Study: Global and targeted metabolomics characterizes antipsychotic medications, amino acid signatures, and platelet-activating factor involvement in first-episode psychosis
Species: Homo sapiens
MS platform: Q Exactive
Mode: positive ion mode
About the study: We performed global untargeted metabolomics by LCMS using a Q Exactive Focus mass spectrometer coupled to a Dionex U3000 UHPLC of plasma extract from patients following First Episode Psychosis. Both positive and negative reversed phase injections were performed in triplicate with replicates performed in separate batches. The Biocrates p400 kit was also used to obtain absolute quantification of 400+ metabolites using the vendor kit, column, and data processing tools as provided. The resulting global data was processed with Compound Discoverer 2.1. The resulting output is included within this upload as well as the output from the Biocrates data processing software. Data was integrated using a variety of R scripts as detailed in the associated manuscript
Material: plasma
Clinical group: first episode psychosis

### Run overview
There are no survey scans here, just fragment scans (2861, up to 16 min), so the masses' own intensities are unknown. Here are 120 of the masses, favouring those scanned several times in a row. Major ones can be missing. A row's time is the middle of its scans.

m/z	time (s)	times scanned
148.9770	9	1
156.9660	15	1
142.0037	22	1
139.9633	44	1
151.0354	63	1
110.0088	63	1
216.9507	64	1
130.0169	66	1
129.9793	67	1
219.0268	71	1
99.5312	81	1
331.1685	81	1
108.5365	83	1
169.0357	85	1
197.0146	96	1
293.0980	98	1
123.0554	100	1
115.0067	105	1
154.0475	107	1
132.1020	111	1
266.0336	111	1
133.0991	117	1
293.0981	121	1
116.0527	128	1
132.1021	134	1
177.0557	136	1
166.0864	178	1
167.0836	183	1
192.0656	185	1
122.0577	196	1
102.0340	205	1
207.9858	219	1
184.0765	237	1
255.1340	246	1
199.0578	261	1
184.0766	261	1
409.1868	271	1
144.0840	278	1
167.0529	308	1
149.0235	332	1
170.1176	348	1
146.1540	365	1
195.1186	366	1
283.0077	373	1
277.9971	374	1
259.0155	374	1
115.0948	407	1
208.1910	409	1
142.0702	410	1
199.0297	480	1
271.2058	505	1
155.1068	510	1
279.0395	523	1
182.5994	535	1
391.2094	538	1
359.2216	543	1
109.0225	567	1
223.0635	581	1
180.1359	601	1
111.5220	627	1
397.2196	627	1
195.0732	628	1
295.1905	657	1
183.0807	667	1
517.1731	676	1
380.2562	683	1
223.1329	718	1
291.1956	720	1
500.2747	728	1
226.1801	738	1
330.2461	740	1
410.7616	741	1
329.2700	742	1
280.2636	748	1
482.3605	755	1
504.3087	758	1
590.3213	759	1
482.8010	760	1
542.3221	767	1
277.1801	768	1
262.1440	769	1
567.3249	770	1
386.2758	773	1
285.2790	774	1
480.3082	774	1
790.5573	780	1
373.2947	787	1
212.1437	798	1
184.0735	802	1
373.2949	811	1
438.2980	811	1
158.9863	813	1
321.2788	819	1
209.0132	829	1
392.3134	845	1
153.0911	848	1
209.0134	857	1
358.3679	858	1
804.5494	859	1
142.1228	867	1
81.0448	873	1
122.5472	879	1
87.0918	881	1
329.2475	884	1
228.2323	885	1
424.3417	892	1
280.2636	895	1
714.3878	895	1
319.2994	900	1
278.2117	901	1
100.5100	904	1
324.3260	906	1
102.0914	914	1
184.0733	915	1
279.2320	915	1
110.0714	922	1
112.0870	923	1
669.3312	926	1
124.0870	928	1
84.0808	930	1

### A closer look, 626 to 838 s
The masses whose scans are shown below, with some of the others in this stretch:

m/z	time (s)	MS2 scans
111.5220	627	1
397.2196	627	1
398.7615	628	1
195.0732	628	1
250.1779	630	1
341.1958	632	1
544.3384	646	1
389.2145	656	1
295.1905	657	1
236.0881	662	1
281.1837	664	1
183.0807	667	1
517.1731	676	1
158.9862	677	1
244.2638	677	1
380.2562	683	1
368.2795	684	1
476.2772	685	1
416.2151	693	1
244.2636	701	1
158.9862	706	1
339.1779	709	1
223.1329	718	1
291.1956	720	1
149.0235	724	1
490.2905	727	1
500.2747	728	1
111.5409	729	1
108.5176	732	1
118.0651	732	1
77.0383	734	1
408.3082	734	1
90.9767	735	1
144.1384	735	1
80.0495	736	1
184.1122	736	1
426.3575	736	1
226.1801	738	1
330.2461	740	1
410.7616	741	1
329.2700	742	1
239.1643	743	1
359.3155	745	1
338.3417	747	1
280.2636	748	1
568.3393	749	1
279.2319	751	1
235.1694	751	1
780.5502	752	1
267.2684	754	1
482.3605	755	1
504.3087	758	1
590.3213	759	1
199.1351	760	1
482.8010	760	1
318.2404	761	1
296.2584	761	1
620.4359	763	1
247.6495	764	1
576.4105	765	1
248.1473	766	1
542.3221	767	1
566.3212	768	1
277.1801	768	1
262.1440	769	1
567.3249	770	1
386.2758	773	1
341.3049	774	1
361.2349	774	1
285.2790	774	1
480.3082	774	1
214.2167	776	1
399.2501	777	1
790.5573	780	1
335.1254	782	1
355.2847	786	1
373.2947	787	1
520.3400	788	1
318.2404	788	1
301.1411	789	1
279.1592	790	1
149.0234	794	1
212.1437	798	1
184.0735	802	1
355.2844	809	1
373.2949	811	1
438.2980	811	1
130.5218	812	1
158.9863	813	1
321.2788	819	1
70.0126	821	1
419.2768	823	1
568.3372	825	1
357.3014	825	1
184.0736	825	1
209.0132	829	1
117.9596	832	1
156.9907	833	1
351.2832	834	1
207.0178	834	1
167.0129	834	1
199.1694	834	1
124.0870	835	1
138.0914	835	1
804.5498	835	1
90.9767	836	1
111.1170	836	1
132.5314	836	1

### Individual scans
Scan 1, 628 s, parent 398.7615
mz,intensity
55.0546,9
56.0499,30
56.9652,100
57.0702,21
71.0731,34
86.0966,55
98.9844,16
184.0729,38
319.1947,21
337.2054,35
Fragments with one fitting formula: 86.0966 C5H12N+, 57.0702 C4H9+, 56.0499 C3H6N+, 55.0546 C4H7+. No confident formula. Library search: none.

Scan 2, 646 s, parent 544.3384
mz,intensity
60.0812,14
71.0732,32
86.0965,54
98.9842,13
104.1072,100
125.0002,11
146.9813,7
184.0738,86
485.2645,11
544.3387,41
[M+H]+ of LPC 20:4, C28H50NO7P. Confidence 0.93.
Peak formulas, by exact mass: 544.3387 = C28H51NO7P+ precursor; 184.0738 = C5H15NO4P+; 125.0002 = C2H6O4P+; 104.1072 = C5H14NO+; 98.9842 = H4O4P+; 86.0965 = C5H12N+; 60.0812 = C3H10N+

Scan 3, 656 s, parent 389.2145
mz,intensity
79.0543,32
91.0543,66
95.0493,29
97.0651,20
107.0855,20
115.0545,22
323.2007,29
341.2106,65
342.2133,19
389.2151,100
Likely formula C23H32O3S ([M+H]+, ion C23H33O3S+). Confidence 0.90. Class: Steroids and steroid derivatives.
Peak formulas, by exact mass: 389.2151 = C23H33O3S+ precursor; 341.2106 = C22H29O3+ loss of CH4S; 323.2007 = C22H27O2+; 115.0545 = C9H7+; 107.0855 = C8H11+; 97.0651 = C6H9O+; 95.0493 = C6H7O+; 91.0543 = C7H7+; 79.0543 = C6H7+
Candidates for C23H32O3S [M+H]+, with the chance of each: 7-thiomethylspironolactone, CSC1CC2=CC(=O)CCC2(C)C2CCC3(C)C(CCC34CCC(=O)O4)C12 (42%); CSC1=CC2=CC(=O)CCC2(C)C2CCC3(C)C(CCC(=O)O)CCC3C12 (in silico) (4%); something else (54%)

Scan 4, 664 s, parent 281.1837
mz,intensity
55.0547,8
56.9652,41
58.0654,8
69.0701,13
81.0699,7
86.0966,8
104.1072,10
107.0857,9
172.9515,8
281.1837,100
Fragments with one fitting formula: 104.1072 C5H14NO+, 86.0966 C5H12N+, 81.0699 C6H9+, 69.0701 C5H9+, 58.0654 C3H8N+, 55.0547 C4H7+. Often a marker: 104.1072 (choline), 86.0966 (leucine or isoleucine immonium); isomers are possible. No confident formula. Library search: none.

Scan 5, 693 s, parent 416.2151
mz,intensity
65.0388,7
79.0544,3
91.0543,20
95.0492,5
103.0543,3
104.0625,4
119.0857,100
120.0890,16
Fragments with one fitting formula: 119.0857 C9H11+, 91.0543 C7H7+, 65.0388 C5H5+. Often a marker: 91.0543 (benzyl or tropylium); isomers are possible. No confident formula. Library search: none.

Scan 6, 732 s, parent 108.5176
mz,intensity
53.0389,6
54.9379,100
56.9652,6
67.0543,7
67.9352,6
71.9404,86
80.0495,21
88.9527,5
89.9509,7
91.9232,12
Reads as inorganic or metal-containing ion. Confidence 0.80.

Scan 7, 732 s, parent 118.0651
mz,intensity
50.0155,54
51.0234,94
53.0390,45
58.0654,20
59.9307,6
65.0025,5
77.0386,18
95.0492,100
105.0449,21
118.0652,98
The ion is C8H8N+. Confidence 0.99.
Peak formulas, by exact mass: 118.0652 = C8H8N+ precursor; 77.0386 = C6H5+ loss of C2H3N; 53.0390 = C4H5+ loss of C4H3N; 51.0234 = C4H3+ loss of C4H5N; 50.0155 = C4H2+•

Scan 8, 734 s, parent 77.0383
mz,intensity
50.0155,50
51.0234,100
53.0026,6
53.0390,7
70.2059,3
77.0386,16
Best ion formula, uncertain: C6H5+. Confidence 0.67.
Peak formulas, by exact mass: 77.0386 = C6H5+ precursor; 51.0234 = C4H3+ loss of C2H2; 50.0155 = C4H2+•

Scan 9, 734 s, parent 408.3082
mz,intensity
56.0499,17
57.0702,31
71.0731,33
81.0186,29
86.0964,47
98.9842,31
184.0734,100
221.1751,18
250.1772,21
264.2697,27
Fragments with one fitting formula: 86.0964 C5H12N+, 57.0702 C4H9+, 56.0499 C3H6N+. No confident formula. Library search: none.

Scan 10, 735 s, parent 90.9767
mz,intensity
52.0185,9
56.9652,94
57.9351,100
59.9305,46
Reads as salt cluster ion. Confidence 0.80.

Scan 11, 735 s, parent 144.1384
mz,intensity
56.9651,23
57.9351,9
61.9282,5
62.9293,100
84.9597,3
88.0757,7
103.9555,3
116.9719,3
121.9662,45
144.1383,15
The ion is C8H18NO+. This scan alone may not settle the call. Some main peaks are unassigned, so the spectrum may be mixed.

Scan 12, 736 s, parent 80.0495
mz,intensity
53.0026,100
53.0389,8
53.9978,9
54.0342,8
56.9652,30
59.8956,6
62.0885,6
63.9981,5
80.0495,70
Best ion formula, uncertain: C5H6N+. This spectrum alone may not be enough to confirm it. Some main peaks are unassigned, so the spectrum may be mixed.

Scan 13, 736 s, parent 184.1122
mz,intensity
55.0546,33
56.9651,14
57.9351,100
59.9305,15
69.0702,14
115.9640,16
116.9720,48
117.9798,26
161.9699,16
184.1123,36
Best ion formula, uncertain: C13H14N+. Some main peaks are unassigned, so the spectrum may be mixed.

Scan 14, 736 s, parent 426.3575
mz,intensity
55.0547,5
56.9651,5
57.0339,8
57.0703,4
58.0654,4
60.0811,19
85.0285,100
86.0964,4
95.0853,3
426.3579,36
CAR 18:1, C25H47NO4, [M+H]+ (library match). The chain is known only by its carbons and double bonds. Belongs to acylcarnitine.
Peak formulas, by exact mass: 426.3579 = C25H48NO4+ precursor; 95.0853 = C7H11+; 85.0285 = C4H5O2+; 60.0811 = C3H10N+; 57.0703 = C4H9+; 57.0339 = C3H5O+; 55.0547 = C4H7+

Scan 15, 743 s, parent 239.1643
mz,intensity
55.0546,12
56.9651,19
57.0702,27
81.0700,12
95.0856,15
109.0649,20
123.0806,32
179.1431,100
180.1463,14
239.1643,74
The ion is C14H23O3+. Confidence 1.00.
Peak formulas, by exact mass: 239.1643 = C14H23O3+ precursor; 179.1431 = C12H19O+ loss of C2H4O2; 123.0806 = C8H11O+; 109.0649 = C7H9O+; 95.0856 = C7H11+; 81.0700 = C6H9+; 57.0702 = C4H9+; 55.0546 = C4H7+

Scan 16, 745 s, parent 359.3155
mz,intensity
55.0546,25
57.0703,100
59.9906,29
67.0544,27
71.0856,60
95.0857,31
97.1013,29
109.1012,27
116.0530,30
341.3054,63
Level 3: C21H42O4 | [M+H]+ | MG 18:0 or isomer. Branching and the place of the chain on the backbone are not determined. Belongs to monoacylglycerol.
Peak formulas, by exact mass: 341.3054 = C21H41O3+ loss of H2O; 109.1012 = C8H13+; 97.1013 = C7H13+; 95.0857 = C7H11+; 71.0856 = C5H11+; 67.0544 = C5H7+; 57.0703 = C4H9+; 55.0546 = C4H7+

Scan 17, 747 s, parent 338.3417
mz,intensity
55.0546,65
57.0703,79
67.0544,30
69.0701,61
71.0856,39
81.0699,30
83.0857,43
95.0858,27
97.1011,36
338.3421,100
[M+H]+ of C22H43NO. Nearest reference: FA 22:1 amide; the fit is partial. The chain is known only by its carbons and double bonds. (fatty acid amide).
Peak formulas, by exact mass: 338.3421 = C22H44NO+ precursor; 97.1011 = C7H13+; 95.0858 = C7H11+; 83.0857 = C6H11+; 81.0699 = C6H9+; 71.0856 = C5H11+; 69.0701 = C5H9+; 67.0544 = C5H7+; 57.0703 = C4H9+; 55.0546 = C4H7+

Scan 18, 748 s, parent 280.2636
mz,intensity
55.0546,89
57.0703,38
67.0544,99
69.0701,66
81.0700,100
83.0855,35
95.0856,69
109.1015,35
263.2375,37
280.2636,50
The ion is C18H34NO+. Confidence 1.00. Class: Fatty Acyls.
Peak formulas, by exact mass: 280.2636 = C18H34NO+ precursor; 263.2375 = C18H31O+ loss of NH3; 109.1015 = C8H13+; 95.0856 = C7H11+; 83.0855 = C6H11+; 81.0700 = C6H9+; 69.0701 = C5H9+; 67.0544 = C5H7+; 57.0703 = C4H9+; 55.0546 = C4H7+

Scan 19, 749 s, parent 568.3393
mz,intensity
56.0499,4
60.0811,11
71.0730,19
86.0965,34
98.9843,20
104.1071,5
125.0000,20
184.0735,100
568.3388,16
Lipid: LPC 22:6 (C30H50NO7P, [M+H]+). Double-bond position and branching are not determined.
Peak formulas, by exact mass: 568.3388 = C30H51NO7P+ precursor; 184.0735 = C5H15NO4P+; 125.0000 = C2H6O4P+; 104.1071 = C5H14NO+; 98.9843 = H4O4P+; 86.0965 = C5H12N+; 60.0811 = C3H10N+

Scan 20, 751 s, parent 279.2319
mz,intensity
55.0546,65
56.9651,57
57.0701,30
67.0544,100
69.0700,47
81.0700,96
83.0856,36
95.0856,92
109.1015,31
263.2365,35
The ion is C18H31O2+. Confidence 1.00. Class: Fatty Acyls.
Peak formulas, by exact mass: 109.1015 = C8H13+; 95.0856 = C7H11+; 83.0856 = C6H11+; 81.0700 = C6H9+; 69.0700 = C5H9+; 67.0544 = C5H7+; 57.0701 = C4H9+; 55.0546 = C4H7+

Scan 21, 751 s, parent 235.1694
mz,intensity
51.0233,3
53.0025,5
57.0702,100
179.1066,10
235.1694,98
The ion is C15H23O2+. Confidence 1.00.
Peak formulas, by exact mass: 235.1694 = C15H23O2+ precursor; 179.1066 = C11H15O2+ loss of C4H8; 57.0702 = C4H9+; 53.0025 = C3HO+

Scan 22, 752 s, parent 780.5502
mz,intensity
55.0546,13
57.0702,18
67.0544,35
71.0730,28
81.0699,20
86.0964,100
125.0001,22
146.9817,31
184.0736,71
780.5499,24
[M+Na]+ of PC 34:2, C42H80NO8P. This ion alone may not settle the call. Confidence 0.91.
Peak formulas, by exact mass: 780.5499 = C42H80NNaO8P+ precursor; 146.9817 = C2H5NaO4P+; 86.0964 = C5H12N+; 81.0699 = C6H9+; 67.0544 = C5H7+; 57.0702 = C4H9+; 55.0546 = C4H7+

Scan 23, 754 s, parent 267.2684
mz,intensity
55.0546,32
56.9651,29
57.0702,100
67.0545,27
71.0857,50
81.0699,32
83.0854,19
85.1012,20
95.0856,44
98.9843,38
The ion is C18H35O+. Confidence 1.00. Class: Fatty Acyls.
Peak formulas, by exact mass: 95.0856 = C7H11+; 85.1012 = C6H13+; 83.0854 = C6H11+; 81.0699 = C6H9+; 71.0857 = C5H11+; 67.0545 = C5H7+; 57.0702 = C4H9+; 55.0546 = C4H7+

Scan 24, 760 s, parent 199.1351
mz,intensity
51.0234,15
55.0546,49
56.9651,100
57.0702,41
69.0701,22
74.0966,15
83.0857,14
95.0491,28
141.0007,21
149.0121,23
Fragments with one fitting formula: 57.0702 C4H9+, 55.0546 C4H7+, 51.0234 C4H3+. No confident formula. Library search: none.

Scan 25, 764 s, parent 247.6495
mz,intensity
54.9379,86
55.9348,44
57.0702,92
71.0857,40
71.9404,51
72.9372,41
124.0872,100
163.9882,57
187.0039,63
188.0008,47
No confident formula. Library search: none.

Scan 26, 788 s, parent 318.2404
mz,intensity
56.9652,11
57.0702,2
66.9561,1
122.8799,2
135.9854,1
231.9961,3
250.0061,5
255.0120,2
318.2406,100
The ion is C18H33NNaO2+. This ion alone may not settle the call.

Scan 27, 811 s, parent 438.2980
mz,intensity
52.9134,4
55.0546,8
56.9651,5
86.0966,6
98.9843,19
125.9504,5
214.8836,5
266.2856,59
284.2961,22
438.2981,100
The ion is C21H45NO6P+.

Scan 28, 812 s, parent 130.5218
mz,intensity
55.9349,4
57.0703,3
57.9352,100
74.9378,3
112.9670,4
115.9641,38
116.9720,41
Reads as inorganic or metal-containing ion. Confidence 0.80.

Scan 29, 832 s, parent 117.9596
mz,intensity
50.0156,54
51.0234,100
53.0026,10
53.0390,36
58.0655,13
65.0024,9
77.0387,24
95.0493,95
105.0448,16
No confident formula. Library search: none.

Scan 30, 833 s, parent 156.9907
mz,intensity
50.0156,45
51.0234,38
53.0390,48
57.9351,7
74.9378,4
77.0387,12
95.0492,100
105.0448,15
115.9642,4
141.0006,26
No confident formula. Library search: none.

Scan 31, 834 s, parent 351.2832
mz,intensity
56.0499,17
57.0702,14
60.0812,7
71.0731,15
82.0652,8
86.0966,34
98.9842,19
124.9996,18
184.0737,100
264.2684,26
Fragments with one fitting formula: 86.0966 C5H12N+, 82.0652 C5H8N+, 60.0812 C3H10N+, 57.0702 C4H9+, 56.0499 C3H6N+. No confident formula. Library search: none.

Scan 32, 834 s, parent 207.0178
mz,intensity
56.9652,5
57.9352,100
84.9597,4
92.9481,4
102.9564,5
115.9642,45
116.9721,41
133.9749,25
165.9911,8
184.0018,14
Reads as inorganic or metal-containing ion. Confidence 0.80.

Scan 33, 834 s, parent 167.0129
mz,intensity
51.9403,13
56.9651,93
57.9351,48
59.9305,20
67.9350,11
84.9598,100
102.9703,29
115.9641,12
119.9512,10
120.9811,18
Reads as inorganic or metal-containing ion. Confidence 0.80.

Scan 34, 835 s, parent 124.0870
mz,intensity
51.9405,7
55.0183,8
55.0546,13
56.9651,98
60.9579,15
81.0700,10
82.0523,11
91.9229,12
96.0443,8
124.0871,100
Reads as inorganic or metal-containing ion. Confidence 0.80.

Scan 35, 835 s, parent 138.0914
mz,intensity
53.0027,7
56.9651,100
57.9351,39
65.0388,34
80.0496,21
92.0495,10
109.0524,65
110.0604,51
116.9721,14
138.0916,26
The ion is C8H12NO+. Confidence 0.98.
Peak formulas, by exact mass: 138.0916 = C8H12NO+ precursor; 110.0604 = C6H8NO+ loss of C2H4; 109.0524 = C6H7NO+•; 92.0495 = C6H6N+ loss of C2H6O; 80.0496 = C5H6N+ loss of C3H6O; 65.0388 = C5H5+ loss of C3H7NO; 53.0027 = C3HO+ loss of C5H11N

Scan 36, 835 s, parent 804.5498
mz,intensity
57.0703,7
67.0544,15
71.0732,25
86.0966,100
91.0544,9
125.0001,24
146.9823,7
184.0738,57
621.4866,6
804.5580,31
A weak lead: PC 36:4, C44H80NO8P, [M+Na]+. This spectrum alone may not be enough to confirm it. Confidence 0.52.
Peak formulas, by exact mass: 804.5580 = C44H80NNaO8P+ precursor; 146.9823 = C2H5NaO4P+; 91.0544 = C7H7+; 86.0966 = C5H12N+; 67.0544 = C5H7+; 57.0703 = C4H9+

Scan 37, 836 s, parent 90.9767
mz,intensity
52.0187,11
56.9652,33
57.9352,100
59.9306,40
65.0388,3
Reads as salt cluster ion. Confidence 0.80.

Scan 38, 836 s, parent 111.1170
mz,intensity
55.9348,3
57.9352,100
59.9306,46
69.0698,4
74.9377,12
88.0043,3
Best ion formula, uncertain: C8H15+. May be an in-source fragment. Some main peaks are unassigned, so the spectrum may be mixed.

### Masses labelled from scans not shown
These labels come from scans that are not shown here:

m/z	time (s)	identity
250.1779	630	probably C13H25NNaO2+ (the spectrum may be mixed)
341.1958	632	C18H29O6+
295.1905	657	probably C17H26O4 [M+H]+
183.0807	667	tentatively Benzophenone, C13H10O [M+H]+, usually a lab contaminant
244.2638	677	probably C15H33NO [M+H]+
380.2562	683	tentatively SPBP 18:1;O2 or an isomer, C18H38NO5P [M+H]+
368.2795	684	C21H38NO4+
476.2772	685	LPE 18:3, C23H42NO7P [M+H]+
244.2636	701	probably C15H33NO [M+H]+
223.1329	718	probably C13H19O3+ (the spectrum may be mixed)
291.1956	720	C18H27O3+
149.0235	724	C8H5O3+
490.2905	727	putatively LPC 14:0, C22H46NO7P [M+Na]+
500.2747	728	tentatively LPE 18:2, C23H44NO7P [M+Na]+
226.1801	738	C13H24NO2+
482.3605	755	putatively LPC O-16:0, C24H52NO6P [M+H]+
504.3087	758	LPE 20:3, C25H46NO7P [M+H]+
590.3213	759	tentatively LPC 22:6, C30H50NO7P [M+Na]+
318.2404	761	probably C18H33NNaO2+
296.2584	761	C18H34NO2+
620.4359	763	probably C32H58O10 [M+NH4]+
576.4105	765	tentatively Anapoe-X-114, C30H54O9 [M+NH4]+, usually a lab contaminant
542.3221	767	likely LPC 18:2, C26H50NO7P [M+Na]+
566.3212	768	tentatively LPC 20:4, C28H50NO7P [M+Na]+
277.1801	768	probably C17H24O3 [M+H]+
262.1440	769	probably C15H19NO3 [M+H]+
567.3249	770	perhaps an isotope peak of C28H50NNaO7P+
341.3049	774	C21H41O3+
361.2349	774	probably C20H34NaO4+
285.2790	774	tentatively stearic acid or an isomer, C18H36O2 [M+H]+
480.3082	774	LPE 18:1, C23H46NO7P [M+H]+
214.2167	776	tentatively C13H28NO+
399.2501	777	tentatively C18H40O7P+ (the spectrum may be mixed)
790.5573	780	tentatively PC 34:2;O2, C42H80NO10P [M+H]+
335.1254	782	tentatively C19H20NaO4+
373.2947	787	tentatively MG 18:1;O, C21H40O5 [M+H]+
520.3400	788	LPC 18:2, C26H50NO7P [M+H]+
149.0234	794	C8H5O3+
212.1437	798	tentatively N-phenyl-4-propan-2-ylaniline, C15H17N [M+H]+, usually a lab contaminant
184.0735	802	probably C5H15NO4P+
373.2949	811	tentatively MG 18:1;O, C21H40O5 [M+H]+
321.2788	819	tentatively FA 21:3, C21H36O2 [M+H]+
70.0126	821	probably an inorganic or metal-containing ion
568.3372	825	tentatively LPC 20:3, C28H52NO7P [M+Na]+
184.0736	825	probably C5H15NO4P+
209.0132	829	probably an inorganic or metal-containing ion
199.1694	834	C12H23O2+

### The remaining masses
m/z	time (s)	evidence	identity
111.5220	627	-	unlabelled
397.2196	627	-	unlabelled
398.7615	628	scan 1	unlabelled
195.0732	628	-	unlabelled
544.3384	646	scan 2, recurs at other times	LPC 20:4, C28H50NO7P [M+H]+ (perhaps background, or a peak's tail)
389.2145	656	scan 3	probably C23H32O3S [M+H]+
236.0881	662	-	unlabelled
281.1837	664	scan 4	unlabelled
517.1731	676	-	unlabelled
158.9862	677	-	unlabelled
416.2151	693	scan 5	unlabelled
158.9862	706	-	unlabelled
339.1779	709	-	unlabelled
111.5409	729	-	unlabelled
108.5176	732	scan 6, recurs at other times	probably an inorganic or metal-containing ion (perhaps background, or a peak's tail)
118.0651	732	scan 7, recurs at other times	C8H8N+ (perhaps background, or a peak's tail)
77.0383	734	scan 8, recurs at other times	tentatively C6H5+ (perhaps background, or a peak's tail)
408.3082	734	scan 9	unlabelled
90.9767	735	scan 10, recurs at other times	probably a salt cluster ion (perhaps background, or a peak's tail)
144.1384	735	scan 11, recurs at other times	probably C8H18NO+ (the spectrum may be mixed) (perhaps background, or a peak's tail)
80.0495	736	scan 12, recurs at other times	tentatively C5H6N+ (the spectrum may be mixed) (perhaps background, or a peak's tail)
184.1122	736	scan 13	tentatively C13H14N+ (the spectrum may be mixed)
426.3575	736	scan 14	putatively CAR 18:1, C25H47NO4 [M+H]+
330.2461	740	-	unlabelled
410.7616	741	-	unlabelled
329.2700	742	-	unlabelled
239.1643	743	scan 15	C14H23O3+
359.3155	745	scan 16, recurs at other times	tentatively MG 18:0 or an isomer, C21H42O4 [M+H]+ (perhaps background, or a peak's tail)
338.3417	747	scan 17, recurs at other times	tentatively FA 22:1 amide or an isomer, C22H43NO [M+H]+, usually a lab contaminant (perhaps background, or a peak's tail)
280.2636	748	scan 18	C18H34NO+
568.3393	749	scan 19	LPC 22:6, C30H50NO7P [M+H]+
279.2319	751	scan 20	C18H31O2+
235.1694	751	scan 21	C15H23O2+
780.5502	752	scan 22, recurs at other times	likely PC 34:2, C42H80NO8P [M+Na]+ (perhaps background, or a peak's tail)
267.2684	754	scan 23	C18H35O+
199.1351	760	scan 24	unlabelled
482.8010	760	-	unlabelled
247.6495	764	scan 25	unlabelled
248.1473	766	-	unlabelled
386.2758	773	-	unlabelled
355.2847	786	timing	probably [M+H-H2O]+ of the molecule that gives 373.2947 (tentatively MG 18:1;O)
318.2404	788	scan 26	probably C18H33NNaO2+
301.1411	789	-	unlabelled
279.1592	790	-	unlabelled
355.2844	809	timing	probably [M+H-H2O]+ of the molecule that gives 373.2949 (tentatively MG 18:1;O)
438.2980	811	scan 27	probably C21H45NO6P+
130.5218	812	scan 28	probably an inorganic or metal-containing ion
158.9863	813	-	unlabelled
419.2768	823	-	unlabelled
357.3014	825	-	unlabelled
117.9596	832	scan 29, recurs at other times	unlabelled (perhaps background, or a peak's tail)
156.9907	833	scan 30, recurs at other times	unlabelled (perhaps background, or a peak's tail)
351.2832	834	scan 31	unlabelled
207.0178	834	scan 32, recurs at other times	probably an inorganic or metal-containing ion (perhaps background, or a peak's tail)
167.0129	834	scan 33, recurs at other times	probably an inorganic or metal-containing ion (perhaps background, or a peak's tail)
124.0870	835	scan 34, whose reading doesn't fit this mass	unlabelled
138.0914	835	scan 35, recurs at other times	C8H12NO+ (perhaps background, or a peak's tail)
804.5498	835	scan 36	tentatively PC 36:4, C44H80NO8P [M+Na]+
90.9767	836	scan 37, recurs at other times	probably a salt cluster ion (perhaps background, or a peak's tail)
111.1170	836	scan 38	tentatively C8H15+ (the spectrum may be mixed)
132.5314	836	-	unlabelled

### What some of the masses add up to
- At 787 s, 2 masses probably come from one molecule, tentatively MG 18:1;O (C21H40O5): 373.2947 [M+H]+ and 355.2847 [M+H-H2O]+.
- At 811 s, 2 masses probably come from one molecule, tentatively MG 18:1;O (C21H40O5): 373.2949 [M+H]+ and 355.2844 [M+H-H2O]+.